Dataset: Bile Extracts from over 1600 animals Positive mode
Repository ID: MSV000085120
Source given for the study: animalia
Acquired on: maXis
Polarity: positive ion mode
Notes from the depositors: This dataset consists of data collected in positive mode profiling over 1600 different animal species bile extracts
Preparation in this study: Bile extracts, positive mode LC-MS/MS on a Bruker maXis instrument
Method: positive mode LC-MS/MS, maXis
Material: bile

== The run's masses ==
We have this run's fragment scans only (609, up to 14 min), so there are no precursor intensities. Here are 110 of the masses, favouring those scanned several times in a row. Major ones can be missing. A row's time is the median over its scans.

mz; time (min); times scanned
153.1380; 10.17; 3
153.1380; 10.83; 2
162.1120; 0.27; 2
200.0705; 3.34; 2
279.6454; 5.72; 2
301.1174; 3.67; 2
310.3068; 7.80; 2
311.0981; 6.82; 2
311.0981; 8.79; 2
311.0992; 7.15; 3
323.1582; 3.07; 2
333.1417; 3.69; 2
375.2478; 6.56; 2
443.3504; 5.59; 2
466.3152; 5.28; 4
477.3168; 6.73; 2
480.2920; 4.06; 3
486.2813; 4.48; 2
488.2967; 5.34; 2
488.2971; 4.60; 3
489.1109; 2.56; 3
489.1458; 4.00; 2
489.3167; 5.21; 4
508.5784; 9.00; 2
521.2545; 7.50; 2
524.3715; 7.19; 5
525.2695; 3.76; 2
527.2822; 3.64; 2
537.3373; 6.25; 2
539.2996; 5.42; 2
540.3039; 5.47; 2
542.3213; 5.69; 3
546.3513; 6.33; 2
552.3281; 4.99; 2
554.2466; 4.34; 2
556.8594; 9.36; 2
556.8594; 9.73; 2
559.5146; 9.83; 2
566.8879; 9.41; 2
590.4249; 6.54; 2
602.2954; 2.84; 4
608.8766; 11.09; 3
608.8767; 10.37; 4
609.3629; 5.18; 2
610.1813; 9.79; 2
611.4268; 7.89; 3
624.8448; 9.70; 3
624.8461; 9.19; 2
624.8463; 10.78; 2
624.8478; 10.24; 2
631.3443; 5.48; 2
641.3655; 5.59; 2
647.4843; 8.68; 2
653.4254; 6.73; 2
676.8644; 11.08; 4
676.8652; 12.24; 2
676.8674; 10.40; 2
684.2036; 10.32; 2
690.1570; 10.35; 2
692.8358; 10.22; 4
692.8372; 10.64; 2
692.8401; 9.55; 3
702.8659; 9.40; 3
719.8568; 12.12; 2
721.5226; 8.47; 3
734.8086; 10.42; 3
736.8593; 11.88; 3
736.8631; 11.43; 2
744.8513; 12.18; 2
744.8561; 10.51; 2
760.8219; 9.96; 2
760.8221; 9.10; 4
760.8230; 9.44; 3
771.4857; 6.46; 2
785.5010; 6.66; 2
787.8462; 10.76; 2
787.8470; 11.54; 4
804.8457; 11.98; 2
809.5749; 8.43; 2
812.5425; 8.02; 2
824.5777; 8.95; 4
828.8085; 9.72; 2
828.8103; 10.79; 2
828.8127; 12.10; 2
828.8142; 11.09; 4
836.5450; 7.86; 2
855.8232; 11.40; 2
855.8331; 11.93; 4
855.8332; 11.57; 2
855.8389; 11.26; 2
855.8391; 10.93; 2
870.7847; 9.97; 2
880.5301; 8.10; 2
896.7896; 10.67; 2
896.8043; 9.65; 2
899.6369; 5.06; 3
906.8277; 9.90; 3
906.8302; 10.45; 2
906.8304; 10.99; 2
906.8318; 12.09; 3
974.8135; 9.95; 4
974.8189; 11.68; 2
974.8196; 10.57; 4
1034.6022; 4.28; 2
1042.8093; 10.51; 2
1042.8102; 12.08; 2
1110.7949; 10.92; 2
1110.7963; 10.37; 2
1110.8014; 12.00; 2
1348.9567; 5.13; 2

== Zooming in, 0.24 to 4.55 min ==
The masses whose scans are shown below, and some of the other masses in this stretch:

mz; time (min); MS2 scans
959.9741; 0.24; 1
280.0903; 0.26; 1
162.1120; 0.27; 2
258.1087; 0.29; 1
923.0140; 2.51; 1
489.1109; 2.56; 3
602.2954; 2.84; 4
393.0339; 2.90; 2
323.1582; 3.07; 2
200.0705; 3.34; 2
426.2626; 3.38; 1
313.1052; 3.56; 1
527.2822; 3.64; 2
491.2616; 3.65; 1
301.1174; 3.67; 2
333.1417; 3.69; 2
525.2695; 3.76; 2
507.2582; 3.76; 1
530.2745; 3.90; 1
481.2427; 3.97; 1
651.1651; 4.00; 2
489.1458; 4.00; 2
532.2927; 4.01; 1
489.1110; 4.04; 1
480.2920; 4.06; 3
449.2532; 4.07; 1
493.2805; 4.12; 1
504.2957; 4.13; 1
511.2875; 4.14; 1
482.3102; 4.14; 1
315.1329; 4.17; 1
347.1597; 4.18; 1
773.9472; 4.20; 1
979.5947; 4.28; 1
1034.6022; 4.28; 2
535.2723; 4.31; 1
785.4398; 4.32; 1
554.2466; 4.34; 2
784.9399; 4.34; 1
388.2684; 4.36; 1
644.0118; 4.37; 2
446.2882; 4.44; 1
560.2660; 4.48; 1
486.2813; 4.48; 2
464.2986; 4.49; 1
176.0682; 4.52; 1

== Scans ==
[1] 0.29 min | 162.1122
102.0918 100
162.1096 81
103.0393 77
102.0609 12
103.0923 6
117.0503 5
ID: Mass differences fit C3H9N to 103.0393, C2H4O2 to 102.0918. Formula candidates: C7H16NO3+ 0.51. Under C7H16NO3+: fragments: 103.0393 C4H7O3+, 102.0918 C5H12NO+. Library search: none.

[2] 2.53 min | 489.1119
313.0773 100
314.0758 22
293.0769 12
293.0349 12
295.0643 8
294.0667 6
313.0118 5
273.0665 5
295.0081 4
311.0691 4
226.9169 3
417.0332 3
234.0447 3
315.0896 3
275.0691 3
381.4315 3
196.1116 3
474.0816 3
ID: Formula candidates: C22H21N2O11+ 0.11. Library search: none.

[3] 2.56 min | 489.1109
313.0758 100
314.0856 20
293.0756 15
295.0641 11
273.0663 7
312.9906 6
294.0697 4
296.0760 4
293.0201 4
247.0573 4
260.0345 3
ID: Ion formula probably C20H20F3N2O9+. (p = 0.53). Likely class: Organooxygen compounds.
Ranked candidates for C20H19F3N2O9 [M+H]+:
Cc1c(Nc2ncc(O)cc2C(=O)OC2OC(C(=O)O)C(O)C(O)C2O)cccc1C(F)(F)F: 14%
none of these: 86%

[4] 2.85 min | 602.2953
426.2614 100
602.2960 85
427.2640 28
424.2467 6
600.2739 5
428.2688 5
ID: Mass differences fit C6H8O6 to 426.2614. Formula candidates: C30H45NNaO10+ 0.08. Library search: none.

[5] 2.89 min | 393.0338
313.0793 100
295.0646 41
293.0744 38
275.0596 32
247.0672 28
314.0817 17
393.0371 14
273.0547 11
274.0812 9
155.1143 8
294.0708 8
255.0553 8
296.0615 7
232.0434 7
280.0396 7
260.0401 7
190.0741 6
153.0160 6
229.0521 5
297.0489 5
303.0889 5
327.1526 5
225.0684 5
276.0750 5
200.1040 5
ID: Mass differences fit SO3 to 313.0793. Formula candidates: C11H13N4O10S+ 0.15. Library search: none.

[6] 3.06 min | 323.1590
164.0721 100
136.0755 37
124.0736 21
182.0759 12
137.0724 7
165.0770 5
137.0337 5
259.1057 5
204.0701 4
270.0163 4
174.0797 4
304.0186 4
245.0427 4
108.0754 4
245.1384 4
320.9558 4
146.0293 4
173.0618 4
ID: Ion formula C16H23N2O5+; adduct and structure open. A better scan would help confirm this.

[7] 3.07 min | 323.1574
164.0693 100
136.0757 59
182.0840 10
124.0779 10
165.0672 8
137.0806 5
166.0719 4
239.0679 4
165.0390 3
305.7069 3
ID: Ion formula C16H23N2O5+; adduct and structure open. (p = 0.98).
Annotated peaks:
136.0757 C8H10NO+
164.0693 C9H10NO2+

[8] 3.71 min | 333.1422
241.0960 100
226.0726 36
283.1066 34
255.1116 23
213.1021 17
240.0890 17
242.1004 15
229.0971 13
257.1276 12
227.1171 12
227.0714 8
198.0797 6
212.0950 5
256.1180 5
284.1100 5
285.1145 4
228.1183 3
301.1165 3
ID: C17H21N2O5+; most likely C17H20N2O5 as [M+H]+. No structure assigned. (p = 0.93).
Annotated peaks:
213.1021 C13H13N2O+
226.0726 C13H10N2O2+•
227.0714 C14H11O3+
227.1171 C14H15N2O+
229.0971 C13H13N2O2+
240.0890 C14H12N2O2+•
241.0960 C14H13N2O2+
255.1116 C15H15N2O2+
256.1180 C12H18NO5+
257.1276 C15H17N2O2+
283.1066 C16H15N2O3+

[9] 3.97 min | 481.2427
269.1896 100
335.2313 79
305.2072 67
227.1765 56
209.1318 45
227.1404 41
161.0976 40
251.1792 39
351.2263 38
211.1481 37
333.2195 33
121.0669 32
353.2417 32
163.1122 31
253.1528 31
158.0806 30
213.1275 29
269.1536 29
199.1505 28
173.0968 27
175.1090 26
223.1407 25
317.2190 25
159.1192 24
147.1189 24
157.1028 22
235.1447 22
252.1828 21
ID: Ion formula probably C25H37O9+. This ion alone may not settle the call. Some main peaks are unassigned, so the spectrum may be mixed.

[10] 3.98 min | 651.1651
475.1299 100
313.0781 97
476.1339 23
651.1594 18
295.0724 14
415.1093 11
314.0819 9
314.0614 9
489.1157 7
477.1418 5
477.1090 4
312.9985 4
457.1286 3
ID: Formula candidates: C28H31N2O16+ 0.26. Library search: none.

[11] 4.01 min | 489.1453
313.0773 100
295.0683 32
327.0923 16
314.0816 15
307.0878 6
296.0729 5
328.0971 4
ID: Mass differences fit C6H10O5 to 327.0923. Formula candidates: C18H25N4O12+ 0.09. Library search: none.

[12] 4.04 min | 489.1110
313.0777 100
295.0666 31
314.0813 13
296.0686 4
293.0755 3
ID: Ion formula probably C20H20F3N2O9+. (p = 0.53). Likely class: Organooxygen compounds.
Ranked candidates for C20H19F3N2O9 [M+H]+:
Cc1c(Nc2ncc(O)cc2C(=O)OC2OC(C(=O)O)C(O)C(O)C2O)cccc1C(F)(F)F: 14%
none of these: 86%

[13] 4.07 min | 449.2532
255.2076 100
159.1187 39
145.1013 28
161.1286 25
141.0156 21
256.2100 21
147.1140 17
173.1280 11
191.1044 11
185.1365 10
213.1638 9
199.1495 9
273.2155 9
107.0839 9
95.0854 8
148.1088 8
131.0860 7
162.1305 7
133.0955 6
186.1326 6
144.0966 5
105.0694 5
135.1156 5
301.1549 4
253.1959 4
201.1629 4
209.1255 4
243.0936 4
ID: Ion formula C25H37O7+; adduct and structure open. A better scan would help confirm this. Some main peaks are unassigned, so the spectrum may be mixed.

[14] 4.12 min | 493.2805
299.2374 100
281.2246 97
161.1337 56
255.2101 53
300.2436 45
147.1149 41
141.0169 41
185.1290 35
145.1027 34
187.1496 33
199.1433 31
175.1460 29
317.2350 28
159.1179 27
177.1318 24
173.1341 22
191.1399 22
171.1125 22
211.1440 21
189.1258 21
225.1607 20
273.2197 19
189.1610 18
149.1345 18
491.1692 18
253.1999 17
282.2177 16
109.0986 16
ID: Ion formula probably C27H41O8+. A better scan would help confirm this.

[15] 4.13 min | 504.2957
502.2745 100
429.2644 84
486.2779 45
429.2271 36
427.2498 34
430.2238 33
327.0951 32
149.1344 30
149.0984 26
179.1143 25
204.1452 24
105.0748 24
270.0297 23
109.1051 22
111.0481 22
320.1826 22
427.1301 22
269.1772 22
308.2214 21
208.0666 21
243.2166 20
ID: Ion formula probably C26H43NNaO7+. A better scan would help confirm this.

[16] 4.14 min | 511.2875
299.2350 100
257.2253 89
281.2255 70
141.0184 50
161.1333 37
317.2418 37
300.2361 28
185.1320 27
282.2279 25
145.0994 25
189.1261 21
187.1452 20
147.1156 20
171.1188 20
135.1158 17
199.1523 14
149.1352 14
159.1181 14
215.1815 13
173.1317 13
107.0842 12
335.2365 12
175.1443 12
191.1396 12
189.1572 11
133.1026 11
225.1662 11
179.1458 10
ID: C27H43O9+; most likely C27H42O9 as [M+H]+. No structure assigned. (p = 0.86). Likely class: Steroids and steroid derivatives.
Annotated peaks:
107.0842 C8H11+
135.1158 C10H15+
141.0184 C6H5O4+
147.1156 C11H15+
161.1333 C12H17+
173.1317 C13H17+
185.1320 C14H17+
189.1261 C13H17O+
257.2253 C19H29+
281.2255 C21H29+
299.2350 C21H31O+
335.2365 C24H31O+

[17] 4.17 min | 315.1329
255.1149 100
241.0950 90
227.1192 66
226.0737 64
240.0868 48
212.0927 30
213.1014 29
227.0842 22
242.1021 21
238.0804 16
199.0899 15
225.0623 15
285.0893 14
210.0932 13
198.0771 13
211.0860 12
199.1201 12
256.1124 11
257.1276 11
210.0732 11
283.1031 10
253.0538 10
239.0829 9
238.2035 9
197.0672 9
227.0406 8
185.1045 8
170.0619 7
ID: C17H19N2O4+; most likely C17H18N2O4 as [M+H]+. No structure assigned. A better scan would help confirm this. (p = 0.83).
Annotated peaks:
198.0771 C9H12NO4+
211.0860 C13H11N2O+
212.0927 C10H14NO4+
213.1014 C13H13N2O+
226.0737 C13H10N2O2+•
227.1192 C14H15N2O+
239.0829 C14H11N2O2+
241.0950 C14H13N2O2+
257.1276 C15H17N2O2+

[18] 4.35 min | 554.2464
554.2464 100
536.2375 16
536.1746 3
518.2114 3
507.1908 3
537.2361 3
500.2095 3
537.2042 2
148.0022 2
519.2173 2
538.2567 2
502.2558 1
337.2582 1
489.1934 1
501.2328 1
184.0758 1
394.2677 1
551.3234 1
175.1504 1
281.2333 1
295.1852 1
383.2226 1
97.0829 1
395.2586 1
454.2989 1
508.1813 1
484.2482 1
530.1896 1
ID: Ion formula probably C29H36N3O8+. A better scan would help confirm this. (p = 0.71).
Annotated peaks:
184.0758 C12H10NO+
295.1852 C12H27N2O6+
383.2226 C24H31O4+
395.2586 C26H35O3+
507.1908 C28H29NO8+•
536.2375 C29H34N3O7+
554.2464 C29H36N3O8+ precursor

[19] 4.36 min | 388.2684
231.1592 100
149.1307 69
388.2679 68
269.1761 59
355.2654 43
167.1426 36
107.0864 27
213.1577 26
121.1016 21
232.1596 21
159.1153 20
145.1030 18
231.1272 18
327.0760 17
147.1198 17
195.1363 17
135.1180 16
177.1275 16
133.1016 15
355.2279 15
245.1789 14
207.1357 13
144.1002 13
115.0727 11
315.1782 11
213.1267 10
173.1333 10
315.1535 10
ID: Fragments with one fitting formula: 173.1333 C13H17+, 133.1016 C10H13+, 121.1016 C9H13+, 107.0864 C8H11+. No confident formula. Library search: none.

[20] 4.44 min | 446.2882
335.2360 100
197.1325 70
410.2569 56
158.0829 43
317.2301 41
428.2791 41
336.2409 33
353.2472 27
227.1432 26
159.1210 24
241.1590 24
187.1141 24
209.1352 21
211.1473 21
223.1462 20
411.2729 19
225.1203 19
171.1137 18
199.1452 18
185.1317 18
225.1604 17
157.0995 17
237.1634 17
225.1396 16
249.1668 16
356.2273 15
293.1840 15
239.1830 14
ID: Ion formula C26H40NO5+; adduct and structure open. (p = 0.99). Likely class: Steroids and steroid derivatives.
Annotated peaks:
185.1317 C14H17+
197.1325 C15H17+
211.1473 C16H19+
223.1462 C17H19+
227.1432 C16H19O+
237.1634 C18H21+
241.1590 C17H21O+
317.2301 C17H33O5+
335.2360 C24H31O+
353.2472 C24H33O2+
411.2729 C26H37NO3+•
428.2791 C26H38NO4+

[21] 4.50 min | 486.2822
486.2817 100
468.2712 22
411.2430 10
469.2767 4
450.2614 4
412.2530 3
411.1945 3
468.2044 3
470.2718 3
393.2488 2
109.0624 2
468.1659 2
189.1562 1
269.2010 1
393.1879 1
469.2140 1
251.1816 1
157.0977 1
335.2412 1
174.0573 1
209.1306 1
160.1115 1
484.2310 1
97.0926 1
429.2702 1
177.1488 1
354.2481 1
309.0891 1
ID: C26H41NNaO6+; most likely C26H41NO6 as [M+Na]+. No structure assigned. (p = 0.83). Likely class: Steroids and steroid derivatives. A better scan would help confirm this.
Annotated peaks:
109.0624 C5H10NaO+
160.1115 C11H14N+
177.1488 C9H21O3+
335.2412 C17H35O6+
468.2712 C26H39NNaO5+
486.2817 C26H41NNaO6+ precursor

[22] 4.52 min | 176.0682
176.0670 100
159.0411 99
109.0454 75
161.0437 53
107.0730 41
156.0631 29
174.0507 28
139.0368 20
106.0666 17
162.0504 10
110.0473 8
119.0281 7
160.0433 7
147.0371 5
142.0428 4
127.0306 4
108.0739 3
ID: C8H9F3N+; most likely C8H8F3N as [M+H]+. No structure assigned. (p = 0.98). Likely class: Benzene and substituted derivatives.
Ranked candidates for C8H8F3N [M+H]+:
2-methyl-5-(trifluoromethyl)aniline, Cc1ccc(C(F)(F)F)cc1N: 15%
2-methyl-3-(trifluoromethyl)aniline, Cc1c(N)cccc1C(F)(F)F: 13%
[3-(trifluoromethyl)phenyl]methanamine, NCc1cccc(C(F)(F)F)c1: 4%
2-methyl-4-(trifluoromethyl)aniline, Cc1cc(C(F)(F)F)ccc1N: 3%
none of these: 65%
Annotated peaks:
107.0730 C7H9N+•
109.0454 C7H6F+
159.0411 C8H6F3+
161.0437 C7H6F3N+•
176.0670 C8H9F3N+ precursor

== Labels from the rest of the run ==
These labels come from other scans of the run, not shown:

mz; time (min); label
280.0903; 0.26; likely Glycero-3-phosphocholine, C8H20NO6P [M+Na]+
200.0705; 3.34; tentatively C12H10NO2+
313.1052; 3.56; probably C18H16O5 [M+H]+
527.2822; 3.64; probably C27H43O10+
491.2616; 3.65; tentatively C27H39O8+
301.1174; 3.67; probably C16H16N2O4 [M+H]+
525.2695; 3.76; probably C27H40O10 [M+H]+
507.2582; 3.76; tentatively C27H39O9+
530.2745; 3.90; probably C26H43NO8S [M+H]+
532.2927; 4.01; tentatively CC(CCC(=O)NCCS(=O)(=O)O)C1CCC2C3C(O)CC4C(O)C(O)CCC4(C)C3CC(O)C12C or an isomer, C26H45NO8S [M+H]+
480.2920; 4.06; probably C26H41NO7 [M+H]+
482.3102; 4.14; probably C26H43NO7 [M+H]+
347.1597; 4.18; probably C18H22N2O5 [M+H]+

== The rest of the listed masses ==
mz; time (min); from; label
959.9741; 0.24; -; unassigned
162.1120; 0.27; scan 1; unassigned
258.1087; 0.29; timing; probably [M+H]+ of the molecule that gives 280.0903 (likely Glycero-3-phosphocholine)
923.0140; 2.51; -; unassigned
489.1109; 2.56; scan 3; tentatively C20H20F3N2O9+
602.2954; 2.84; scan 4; unassigned
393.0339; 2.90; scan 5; unassigned
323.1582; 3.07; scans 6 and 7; probably C16H23N2O5+
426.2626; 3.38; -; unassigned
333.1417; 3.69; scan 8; probably C17H20N2O5 [M+H]+
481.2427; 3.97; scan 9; tentatively C25H37O9+ (the spectrum may be mixed)
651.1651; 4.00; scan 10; unassigned
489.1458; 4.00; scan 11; unassigned
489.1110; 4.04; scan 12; tentatively C20H20F3N2O9+
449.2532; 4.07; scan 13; probably C25H37O7+ (the spectrum may be mixed)
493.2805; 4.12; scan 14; tentatively C27H41O8+
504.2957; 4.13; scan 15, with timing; probably [M+Na]+ of the molecule that gives 482.3102 (C26H43NO7)
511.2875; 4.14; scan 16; probably C27H42O9 [M+H]+
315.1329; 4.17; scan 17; probably C17H18N2O4 [M+H]+
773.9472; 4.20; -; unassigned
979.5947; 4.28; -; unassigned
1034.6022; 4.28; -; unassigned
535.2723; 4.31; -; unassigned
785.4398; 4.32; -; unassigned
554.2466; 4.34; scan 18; tentatively C29H36N3O8+
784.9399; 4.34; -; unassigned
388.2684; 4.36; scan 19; unassigned
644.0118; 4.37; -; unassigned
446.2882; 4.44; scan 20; C26H40NO5+
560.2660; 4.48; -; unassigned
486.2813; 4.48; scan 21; probably C26H41NO6 [M+Na]+
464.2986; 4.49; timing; probably [M+H]+ of the molecule that gives 486.2813 (C26H41NO6)
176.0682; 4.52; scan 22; probably C8H8F3N [M+H]+

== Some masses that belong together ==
- At 0.26 min, 2 masses probably come from one molecule, likely Glycero-3-phosphocholine (C8H20NO6P): 280.0903 [M+Na]+ and 258.1087 [M+H]+.
- At 4.14 min, 2 masses probably come from one molecule, C26H43NO7: 482.3102 [M+H]+ and 504.2957 [M+Na]+.
- At 4.48 min, 2 masses probably come from one molecule, C26H41NO6: 486.2813 [M+Na]+ and 464.2986 [M+H]+.